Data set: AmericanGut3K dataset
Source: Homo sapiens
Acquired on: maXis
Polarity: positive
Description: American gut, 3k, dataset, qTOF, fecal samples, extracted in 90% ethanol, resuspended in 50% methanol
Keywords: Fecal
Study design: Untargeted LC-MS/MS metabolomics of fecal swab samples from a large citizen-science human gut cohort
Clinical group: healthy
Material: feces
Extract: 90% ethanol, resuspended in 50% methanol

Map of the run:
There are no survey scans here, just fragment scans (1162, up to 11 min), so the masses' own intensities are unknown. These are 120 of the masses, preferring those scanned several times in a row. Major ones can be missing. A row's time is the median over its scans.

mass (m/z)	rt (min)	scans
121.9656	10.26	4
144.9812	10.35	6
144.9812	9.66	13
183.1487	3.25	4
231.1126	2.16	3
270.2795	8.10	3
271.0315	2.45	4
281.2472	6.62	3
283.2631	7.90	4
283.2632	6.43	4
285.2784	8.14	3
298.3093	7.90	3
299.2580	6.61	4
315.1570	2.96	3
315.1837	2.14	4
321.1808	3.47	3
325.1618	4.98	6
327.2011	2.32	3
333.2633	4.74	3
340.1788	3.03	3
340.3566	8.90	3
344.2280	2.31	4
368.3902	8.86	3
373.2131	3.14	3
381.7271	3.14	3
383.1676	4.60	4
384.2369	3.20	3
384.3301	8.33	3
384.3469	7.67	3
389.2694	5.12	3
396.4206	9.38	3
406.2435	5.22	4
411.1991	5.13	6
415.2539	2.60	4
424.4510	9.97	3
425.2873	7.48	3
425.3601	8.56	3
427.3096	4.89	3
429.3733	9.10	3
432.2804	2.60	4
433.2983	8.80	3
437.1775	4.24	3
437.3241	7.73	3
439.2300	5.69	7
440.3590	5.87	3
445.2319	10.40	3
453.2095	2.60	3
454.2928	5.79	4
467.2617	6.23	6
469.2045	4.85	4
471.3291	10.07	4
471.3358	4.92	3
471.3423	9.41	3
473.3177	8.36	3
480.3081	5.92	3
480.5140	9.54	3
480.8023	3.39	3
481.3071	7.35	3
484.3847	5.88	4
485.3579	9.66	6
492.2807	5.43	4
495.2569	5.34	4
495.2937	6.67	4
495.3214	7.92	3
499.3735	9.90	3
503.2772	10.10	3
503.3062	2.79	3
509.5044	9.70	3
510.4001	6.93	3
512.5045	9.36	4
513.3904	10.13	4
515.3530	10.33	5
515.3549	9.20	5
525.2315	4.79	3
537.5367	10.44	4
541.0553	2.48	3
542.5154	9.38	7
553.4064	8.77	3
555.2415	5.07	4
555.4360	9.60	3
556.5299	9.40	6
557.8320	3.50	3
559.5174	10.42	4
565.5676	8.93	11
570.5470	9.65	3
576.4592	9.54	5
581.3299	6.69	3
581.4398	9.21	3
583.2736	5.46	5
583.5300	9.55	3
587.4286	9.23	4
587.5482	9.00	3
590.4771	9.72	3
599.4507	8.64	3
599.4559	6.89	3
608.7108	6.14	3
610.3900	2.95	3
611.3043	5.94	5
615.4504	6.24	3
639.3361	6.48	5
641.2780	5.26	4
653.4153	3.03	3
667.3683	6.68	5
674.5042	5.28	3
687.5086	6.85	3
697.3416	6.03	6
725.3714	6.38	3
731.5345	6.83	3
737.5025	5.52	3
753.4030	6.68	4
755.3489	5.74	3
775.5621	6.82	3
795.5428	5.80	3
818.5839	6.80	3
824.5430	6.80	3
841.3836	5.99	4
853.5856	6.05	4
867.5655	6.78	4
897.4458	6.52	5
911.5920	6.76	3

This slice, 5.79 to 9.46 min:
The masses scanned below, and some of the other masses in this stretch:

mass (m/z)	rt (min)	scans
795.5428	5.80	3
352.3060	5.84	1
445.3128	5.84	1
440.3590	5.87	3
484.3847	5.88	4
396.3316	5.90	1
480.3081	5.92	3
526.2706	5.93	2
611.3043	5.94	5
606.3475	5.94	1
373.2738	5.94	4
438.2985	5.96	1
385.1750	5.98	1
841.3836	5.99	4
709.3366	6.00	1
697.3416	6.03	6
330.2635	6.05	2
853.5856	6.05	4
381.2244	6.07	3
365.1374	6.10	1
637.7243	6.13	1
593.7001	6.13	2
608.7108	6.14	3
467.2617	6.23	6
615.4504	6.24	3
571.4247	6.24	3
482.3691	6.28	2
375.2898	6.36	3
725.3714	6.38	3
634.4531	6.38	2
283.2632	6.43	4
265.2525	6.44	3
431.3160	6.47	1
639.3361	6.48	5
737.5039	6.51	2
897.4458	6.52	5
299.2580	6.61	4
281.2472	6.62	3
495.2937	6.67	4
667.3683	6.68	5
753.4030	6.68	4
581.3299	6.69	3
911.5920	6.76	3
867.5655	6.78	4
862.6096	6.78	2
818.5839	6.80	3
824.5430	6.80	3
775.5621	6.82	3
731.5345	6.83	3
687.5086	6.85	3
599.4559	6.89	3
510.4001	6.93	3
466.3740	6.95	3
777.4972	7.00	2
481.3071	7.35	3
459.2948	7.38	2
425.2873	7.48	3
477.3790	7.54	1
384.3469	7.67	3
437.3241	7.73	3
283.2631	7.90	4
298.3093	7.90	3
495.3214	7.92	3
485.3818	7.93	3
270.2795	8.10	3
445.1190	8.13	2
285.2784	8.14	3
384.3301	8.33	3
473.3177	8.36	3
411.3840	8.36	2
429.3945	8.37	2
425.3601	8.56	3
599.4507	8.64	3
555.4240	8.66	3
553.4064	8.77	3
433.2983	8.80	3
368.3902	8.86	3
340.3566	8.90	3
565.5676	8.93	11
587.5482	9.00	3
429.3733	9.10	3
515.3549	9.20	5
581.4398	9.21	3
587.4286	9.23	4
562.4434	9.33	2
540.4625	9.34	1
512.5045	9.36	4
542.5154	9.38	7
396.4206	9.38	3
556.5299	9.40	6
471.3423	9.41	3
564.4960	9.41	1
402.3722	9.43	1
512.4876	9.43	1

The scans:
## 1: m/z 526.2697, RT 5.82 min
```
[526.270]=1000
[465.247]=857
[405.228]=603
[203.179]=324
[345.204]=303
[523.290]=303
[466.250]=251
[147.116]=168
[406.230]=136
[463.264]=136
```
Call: Low-mass fragments fit 147.116 C11H15+. Formula: undetermined. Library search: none.

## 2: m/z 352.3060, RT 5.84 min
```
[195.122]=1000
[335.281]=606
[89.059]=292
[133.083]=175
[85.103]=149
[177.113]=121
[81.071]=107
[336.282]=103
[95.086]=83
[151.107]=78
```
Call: Tentative composition C18H42NO5+. A better scan would help confirm this.
Ranked candidates for C18H38O5 [M+NH4]+:
0.27 2-[2-[2-(2-decoxyethoxy)ethoxy]ethoxy]ethanol, CCCCCCCCCCOCCOCCOCCOCCO
0.73 other

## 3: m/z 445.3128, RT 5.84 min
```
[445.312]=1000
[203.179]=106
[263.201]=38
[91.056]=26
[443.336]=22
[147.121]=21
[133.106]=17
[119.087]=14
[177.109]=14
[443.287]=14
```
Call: Tentative composition C22H46NaO7+. Another ion of the same compound would help confirm this.

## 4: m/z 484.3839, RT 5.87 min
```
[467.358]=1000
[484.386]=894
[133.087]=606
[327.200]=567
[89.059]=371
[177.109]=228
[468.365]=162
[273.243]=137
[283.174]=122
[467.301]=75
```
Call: Neutral losses: NH3 to 467.358. Assigned ions: 467.358 C24H51O8+, 327.200 C14H31O8+, 133.087 C6H13O3+, 89.059 C4H9O2+. Tentatively CCCCCCCCCCOCCOCCOCCOCCOCCOCCOCCO or a related isomer (C24H50O8, [M+NH4]+). Likely class: Organooxygen compounds.

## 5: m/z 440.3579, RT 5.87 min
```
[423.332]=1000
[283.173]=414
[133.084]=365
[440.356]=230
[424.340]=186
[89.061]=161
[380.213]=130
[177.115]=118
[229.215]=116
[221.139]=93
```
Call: Neutral losses: NH3 to 423.332. Likely formula C22H46O7 ([M+NH4]+, ion C22H50NO7+). A better scan would help confirm this.
Ranked candidates for C22H46O7 [M+NH4]+:
0.37 CCCCCCCCCCOCCOCCOCCOCCOCCOCCO
0.04 CCCCCCCCC(C)OCCOCCOCCOCCOCCOCCO (in silico)
0.04 CCCCCC(CCC)COCCOCCOCCOCCOCCOCCO
0.55 other

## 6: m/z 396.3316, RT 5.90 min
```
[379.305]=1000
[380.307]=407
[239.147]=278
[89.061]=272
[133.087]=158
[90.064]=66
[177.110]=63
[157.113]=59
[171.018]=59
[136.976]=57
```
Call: Neutral losses: NH3 to 379.305. The ion is C20H46NO6+. A better scan would help confirm this.

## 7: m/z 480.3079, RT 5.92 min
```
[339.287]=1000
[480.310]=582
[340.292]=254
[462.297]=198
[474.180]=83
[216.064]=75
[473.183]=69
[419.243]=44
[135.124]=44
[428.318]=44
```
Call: Fragments are those of a lysophosphatidylethanolamine. Mass fits LPE 18:1, C23H46NO7P, as [M+H]+. Double-bond position and branching are not determined.

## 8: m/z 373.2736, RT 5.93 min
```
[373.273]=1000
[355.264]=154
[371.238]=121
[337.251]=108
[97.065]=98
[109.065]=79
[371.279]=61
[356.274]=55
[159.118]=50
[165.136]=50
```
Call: Neutral losses: 2 H2O to 337.251. Low-mass fragments fit 109.065 C7H9O+, 97.065 C6H9O+. Formula: undetermined. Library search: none.

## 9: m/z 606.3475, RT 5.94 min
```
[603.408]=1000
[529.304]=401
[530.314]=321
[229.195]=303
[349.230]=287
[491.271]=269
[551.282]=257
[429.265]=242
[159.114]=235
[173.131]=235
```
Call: Tentative composition C29H52NO12+. A better scan would help confirm this.

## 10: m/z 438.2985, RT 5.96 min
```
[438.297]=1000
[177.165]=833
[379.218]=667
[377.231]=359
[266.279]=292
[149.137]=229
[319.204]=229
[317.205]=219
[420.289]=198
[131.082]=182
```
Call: Neutral losses: H2O to 420.289. The ion is C21H45NO6P+. A better scan would help confirm this.

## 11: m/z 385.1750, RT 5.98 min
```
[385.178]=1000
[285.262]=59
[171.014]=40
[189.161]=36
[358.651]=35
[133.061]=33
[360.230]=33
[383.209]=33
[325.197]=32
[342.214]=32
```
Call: Tentative composition C21H25N2O5+. A better scan would help confirm this.

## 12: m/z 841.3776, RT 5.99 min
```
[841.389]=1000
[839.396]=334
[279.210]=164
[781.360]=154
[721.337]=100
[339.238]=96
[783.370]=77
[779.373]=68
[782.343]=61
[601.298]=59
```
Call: Tentative composition C39H62NaO18+. Another ion of the same compound would help confirm this.

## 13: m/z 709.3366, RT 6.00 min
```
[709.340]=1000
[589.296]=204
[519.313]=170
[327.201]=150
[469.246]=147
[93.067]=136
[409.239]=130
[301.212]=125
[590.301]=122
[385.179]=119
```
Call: Tentative composition C34H54NaO14+. A better scan would help confirm this.

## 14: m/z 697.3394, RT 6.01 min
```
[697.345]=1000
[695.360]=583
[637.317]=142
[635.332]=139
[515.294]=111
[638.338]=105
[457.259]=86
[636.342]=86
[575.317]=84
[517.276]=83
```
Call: Neutral losses: C2H4O2 to 637.317, C6H12O6 to 517.276. Formula: undetermined. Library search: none.

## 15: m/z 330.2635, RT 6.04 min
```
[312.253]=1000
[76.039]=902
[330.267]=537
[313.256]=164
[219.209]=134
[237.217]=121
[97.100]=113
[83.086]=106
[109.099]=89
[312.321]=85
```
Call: Assigned product ions: 312.253 C18H34NO3+, 219.209 C16H27+, 97.100 C7H13+, 76.039 C2H6NO2+. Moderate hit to 3-hydroxyhexadecanoyl glycine, C(C)CCCCCCCCCCCC(O)CC(=O)NCC(=O)O; C18H35NO4 as [M+H]+. The formula is firmer than the structure. Branching and double-bond position are not determined by this spectrum.

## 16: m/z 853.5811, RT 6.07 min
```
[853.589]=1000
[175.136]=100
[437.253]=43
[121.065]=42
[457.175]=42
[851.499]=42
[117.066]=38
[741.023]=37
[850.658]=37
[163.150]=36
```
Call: Tentative composition C42H86NaO15+. Another ion of the same compound would help confirm this.

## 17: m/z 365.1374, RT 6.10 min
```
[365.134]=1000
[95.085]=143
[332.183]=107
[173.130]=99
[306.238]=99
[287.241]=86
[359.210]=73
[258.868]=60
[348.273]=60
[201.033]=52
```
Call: Tentative composition C20H22NaO5+. Another ion of the same compound would help confirm this.

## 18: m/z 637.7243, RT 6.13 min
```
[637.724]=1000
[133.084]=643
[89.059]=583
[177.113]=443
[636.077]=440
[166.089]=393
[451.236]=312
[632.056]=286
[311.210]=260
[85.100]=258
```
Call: Low-mass fragments fit 89.059 C4H9O2+. Often a marker: 89.059 (polyethylene glycol unit); isomers are possible. Formula: undetermined. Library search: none.

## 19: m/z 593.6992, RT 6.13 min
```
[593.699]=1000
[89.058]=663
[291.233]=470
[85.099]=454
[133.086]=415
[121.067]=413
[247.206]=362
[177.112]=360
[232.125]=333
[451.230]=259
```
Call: Low-mass fragments fit 133.086 C6H13O3+. Often a marker: 133.086 (polyethylene glycol unit); isomers are possible. Formula: undetermined. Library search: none.

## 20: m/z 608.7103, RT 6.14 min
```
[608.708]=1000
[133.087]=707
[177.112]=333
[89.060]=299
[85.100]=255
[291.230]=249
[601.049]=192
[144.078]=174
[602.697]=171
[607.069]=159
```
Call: Low-mass fragments fit 133.087 C6H13O3+, 89.060 C4H9O2+, 85.100 C6H13+. Often a marker: 133.087 (polyethylene glycol unit), 89.060 (polyethylene glycol unit); isomers are possible. Formula: undetermined. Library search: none.

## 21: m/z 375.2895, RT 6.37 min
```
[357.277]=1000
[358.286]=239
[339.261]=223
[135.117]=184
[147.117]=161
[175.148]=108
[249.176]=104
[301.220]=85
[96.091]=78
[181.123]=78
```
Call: Peaks explained: 357.277 C24H37O2+, 175.148 C13H19+, 147.117 C11H15+, 135.117 C10H15+. The ion is C24H39O3+.

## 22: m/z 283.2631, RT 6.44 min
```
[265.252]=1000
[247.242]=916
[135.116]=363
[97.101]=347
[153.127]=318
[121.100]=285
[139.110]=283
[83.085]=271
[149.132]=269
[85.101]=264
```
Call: The ion is C18H35O2+.

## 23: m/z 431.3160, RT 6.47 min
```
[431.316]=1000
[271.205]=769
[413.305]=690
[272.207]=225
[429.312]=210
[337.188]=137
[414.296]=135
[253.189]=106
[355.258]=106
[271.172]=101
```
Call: The ion is C27H43O4+.

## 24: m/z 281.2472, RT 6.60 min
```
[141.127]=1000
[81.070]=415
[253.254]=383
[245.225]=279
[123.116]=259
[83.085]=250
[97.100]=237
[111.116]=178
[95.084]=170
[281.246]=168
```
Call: Peaks explained: 141.127 C9H17O+, 81.070 C6H9+. The ion is C18H33O2+.

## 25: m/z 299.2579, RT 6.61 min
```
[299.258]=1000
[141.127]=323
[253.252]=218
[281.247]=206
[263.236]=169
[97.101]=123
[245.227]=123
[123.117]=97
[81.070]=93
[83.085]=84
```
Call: Likely formula C18H34O3 ([M+H]+, ion C18H35O3+).
Ranked candidates for C18H34O3 [M+H]+:
0.26 10-Oxooctadecanoic acid, CCCCCCCCC(=O)CCCCCCCCC(=O)O
0.05 FA 18:1+1O, CCCCCCCCC1OC1CCCCCCCC(=O)O
0.69 other

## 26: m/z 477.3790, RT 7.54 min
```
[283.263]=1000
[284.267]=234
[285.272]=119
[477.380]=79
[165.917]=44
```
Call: The ion is C26H53O7+. Another ion of the same compound would help confirm this.

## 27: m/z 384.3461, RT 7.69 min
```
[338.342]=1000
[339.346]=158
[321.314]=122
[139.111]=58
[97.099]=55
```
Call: Likely formula C23H45NO3 ([M+H]+, ion C23H46NO3+).
Ranked candidates for C23H45NO3 [M+H]+:
0.07 23-amino-23-oxotricosanoic acid, NC(=O)CCCCCCCCCCCCCCCCCCCCCC(=O)O
0.07 2-amino-8-oxotricosanoic acid, CCCCCCCCCCCCCCCC(=O)CCCCCC(N)C(=O)O
0.86 other

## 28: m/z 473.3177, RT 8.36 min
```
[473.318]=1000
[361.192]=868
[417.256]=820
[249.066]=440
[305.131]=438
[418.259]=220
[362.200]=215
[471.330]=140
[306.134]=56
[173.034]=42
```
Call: Likely formula C29H45O3P ([M+H]+, ion C29H46O3P+).
Ranked candidates for C29H45O3P [M+H]+:
0.25 CC(C)(C)c1ccc(OP(C)(=O)Oc2ccc(C(C)(C)C)cc2C(C)(C)C)c(C(C)(C)C)c1
0.14 bis(2,4-ditert-butylphenyl) methyl phosphite, COP(Oc1ccc(C(C)(C)C)cc1C(C)(C)C)Oc1ccc(C(C)(C)C)cc1C(C)(C)C
0.11 Cc1cc(C(C)(C)C)c(OP(O)Oc2ccc(C(C)(C)C)cc2C(C)(C)C)c(C(C)(C)C)c1
0.50 other

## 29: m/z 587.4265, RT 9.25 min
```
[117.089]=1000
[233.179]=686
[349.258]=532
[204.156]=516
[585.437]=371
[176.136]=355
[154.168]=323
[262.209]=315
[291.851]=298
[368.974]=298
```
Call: Tentative composition C36H59O6+. A better scan would help confirm this.

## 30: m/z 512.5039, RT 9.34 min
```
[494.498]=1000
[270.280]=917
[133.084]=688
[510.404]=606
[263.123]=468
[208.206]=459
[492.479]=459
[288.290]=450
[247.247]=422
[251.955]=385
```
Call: Tentative composition C32H66NO3+.

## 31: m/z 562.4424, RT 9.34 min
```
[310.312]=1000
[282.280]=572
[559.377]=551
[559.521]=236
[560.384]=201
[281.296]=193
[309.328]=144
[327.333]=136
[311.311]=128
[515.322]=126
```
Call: Tentative composition C32H61NNaO5+. Another ion of the same compound would help confirm this.

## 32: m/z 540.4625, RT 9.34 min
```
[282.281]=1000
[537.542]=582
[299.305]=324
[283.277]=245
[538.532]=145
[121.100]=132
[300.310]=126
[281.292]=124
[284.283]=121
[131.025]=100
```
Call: Tentative composition C32H62NO5+. A better scan would help confirm this.

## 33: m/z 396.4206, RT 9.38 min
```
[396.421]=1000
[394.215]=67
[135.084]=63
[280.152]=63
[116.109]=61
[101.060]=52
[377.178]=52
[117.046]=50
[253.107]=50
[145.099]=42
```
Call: Tentative composition C26H54NO+. A better scan would help confirm this.

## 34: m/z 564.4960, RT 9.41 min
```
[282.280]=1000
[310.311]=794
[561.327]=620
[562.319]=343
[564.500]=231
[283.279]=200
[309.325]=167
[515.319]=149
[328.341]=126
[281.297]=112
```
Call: The ion is C33H67NNaO4+. Another ion of the same compound would help confirm this.

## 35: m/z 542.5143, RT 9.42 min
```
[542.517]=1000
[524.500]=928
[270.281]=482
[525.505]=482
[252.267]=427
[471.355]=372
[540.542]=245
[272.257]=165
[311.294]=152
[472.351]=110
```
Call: Fragment formulas: 524.500 C33H66NO3+, 252.267 C17H34N+. Likely the lipid Cer 33:0;O3 (C33H67NO4, [M+H]+).

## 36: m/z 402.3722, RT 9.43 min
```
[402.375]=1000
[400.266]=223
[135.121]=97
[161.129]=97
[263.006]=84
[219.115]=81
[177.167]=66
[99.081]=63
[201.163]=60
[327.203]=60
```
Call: Low-mass fragments fit 99.081 C6H11O+. Formula: undetermined. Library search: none.

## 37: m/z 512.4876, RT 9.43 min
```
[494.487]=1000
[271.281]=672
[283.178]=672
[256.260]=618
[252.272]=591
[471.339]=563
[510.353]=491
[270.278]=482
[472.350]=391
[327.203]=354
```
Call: Formula: undetermined. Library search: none.

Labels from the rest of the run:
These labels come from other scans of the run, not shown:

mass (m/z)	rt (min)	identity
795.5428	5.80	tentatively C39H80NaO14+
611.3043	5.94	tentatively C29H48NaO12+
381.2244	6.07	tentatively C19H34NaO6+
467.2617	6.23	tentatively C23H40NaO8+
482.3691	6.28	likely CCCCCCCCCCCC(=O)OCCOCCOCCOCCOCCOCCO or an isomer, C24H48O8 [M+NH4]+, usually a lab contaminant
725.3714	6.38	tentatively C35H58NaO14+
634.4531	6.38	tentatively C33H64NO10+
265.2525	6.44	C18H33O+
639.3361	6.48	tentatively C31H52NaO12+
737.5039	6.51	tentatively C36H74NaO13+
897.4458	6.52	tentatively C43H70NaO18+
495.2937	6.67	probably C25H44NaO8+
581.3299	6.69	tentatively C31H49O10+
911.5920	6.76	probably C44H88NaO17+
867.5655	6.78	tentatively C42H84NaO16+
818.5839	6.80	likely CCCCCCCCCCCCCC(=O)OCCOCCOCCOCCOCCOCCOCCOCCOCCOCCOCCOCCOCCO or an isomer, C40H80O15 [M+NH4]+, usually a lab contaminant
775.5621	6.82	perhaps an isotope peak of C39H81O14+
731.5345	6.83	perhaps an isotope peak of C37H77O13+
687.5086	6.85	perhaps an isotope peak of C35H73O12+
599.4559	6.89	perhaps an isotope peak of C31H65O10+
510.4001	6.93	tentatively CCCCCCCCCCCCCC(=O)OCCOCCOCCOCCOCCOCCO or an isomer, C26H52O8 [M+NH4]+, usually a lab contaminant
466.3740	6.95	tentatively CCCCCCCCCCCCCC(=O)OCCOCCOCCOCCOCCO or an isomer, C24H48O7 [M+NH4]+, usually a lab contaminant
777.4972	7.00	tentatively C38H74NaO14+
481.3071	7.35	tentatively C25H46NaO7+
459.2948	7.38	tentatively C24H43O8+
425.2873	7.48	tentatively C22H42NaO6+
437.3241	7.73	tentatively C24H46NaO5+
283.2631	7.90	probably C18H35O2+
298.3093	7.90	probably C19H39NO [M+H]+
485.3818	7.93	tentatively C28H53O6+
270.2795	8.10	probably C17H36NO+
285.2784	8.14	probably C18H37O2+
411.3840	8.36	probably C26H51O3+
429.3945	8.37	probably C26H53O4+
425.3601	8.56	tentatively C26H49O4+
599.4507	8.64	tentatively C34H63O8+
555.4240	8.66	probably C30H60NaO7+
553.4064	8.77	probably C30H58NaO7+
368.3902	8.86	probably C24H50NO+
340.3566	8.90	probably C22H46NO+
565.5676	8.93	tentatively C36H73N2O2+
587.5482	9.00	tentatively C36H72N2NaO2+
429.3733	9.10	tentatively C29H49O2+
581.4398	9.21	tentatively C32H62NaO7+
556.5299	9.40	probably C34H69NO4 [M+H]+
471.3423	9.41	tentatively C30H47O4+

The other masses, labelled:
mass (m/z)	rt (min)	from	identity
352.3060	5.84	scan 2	tentatively C18H42NO5+
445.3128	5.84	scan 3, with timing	probably [M+Na]+ of the molecule that gives 440.3590 (C22H46O7)
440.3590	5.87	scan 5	probably C22H46O7 [M+NH4]+
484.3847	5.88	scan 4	tentatively CCCCCCCCCCOCCOCCOCCOCCOCCOCCOCCO or an isomer, C24H50O8 [M+NH4]+, usually a lab contaminant
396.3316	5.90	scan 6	probably C20H46NO6+
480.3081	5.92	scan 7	LPE 18:1, C23H46NO7P [M+H]+
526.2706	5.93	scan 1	unknown
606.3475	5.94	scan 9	tentatively C29H52NO12+
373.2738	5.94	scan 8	unknown
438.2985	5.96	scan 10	probably C21H45NO6P+
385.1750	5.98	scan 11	tentatively C21H25N2O5+
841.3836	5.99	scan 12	tentatively C39H62NaO18+
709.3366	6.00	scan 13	tentatively C34H54NaO14+
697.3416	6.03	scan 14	unknown
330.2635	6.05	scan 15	tentatively 3-hydroxyhexadecanoyl glycine or an isomer, C18H35NO4 [M+H]+
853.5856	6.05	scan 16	tentatively C42H86NaO15+
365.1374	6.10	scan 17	tentatively C20H22NaO5+
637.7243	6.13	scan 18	unknown
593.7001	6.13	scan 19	unknown
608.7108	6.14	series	probably a PEG-type polymer or detergent, in a series 44.026 Da apart in neutral mass
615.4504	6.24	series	probably a PEG-type polymer or detergent, in a series 44.026 Da apart in neutral mass
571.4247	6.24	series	probably a PEG-type polymer or detergent, in a series 44.026 Da apart in neutral mass
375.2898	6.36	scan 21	C24H39O3+
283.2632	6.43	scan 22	C18H35O2+
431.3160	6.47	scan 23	C27H43O4+
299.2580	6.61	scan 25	probably C18H34O3 [M+H]+
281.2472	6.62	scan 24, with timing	probably [M+H-H2O]+ of the molecule that gives 299.2580 (C18H34O3)
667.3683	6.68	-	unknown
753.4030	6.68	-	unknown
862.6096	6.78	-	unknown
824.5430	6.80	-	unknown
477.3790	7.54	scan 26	probably C26H53O7+
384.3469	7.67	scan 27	probably C23H45NO3 [M+H]+
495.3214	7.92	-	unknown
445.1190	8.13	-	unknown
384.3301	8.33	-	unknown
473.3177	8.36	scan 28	probably C29H45O3P [M+H]+
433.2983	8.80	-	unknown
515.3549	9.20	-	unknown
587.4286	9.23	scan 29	tentatively C36H59O6+
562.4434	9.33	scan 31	tentatively C32H61NNaO5+
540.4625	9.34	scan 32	tentatively C32H62NO5+
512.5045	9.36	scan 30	tentatively C32H66NO3+
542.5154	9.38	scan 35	likely Cer 33:0;O3, C33H67NO4 [M+H]+
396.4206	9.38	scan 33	tentatively C26H54NO+
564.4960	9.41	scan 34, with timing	probably [M+Na]+ of the molecule that gives 542.5154 (likely Cer 33:0;O3)
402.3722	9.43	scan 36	unknown
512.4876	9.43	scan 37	unknown

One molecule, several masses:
- At 5.87 min, 2 masses probably come from one molecule, C22H46O7: 440.3590 [M+NH4]+ and 445.3128 [M+Na]+.
- At 6.61 min, 2 masses probably come from one molecule, C18H34O3: 299.2580 [M+H]+ and 281.2472 [M+H-H2O]+.
- At 9.38 min, 2 masses probably come from one molecule, likely Cer 33:0;O3 (C33H67NO4): 542.5154 [M+H]+ and 564.4960 [M+Na]+.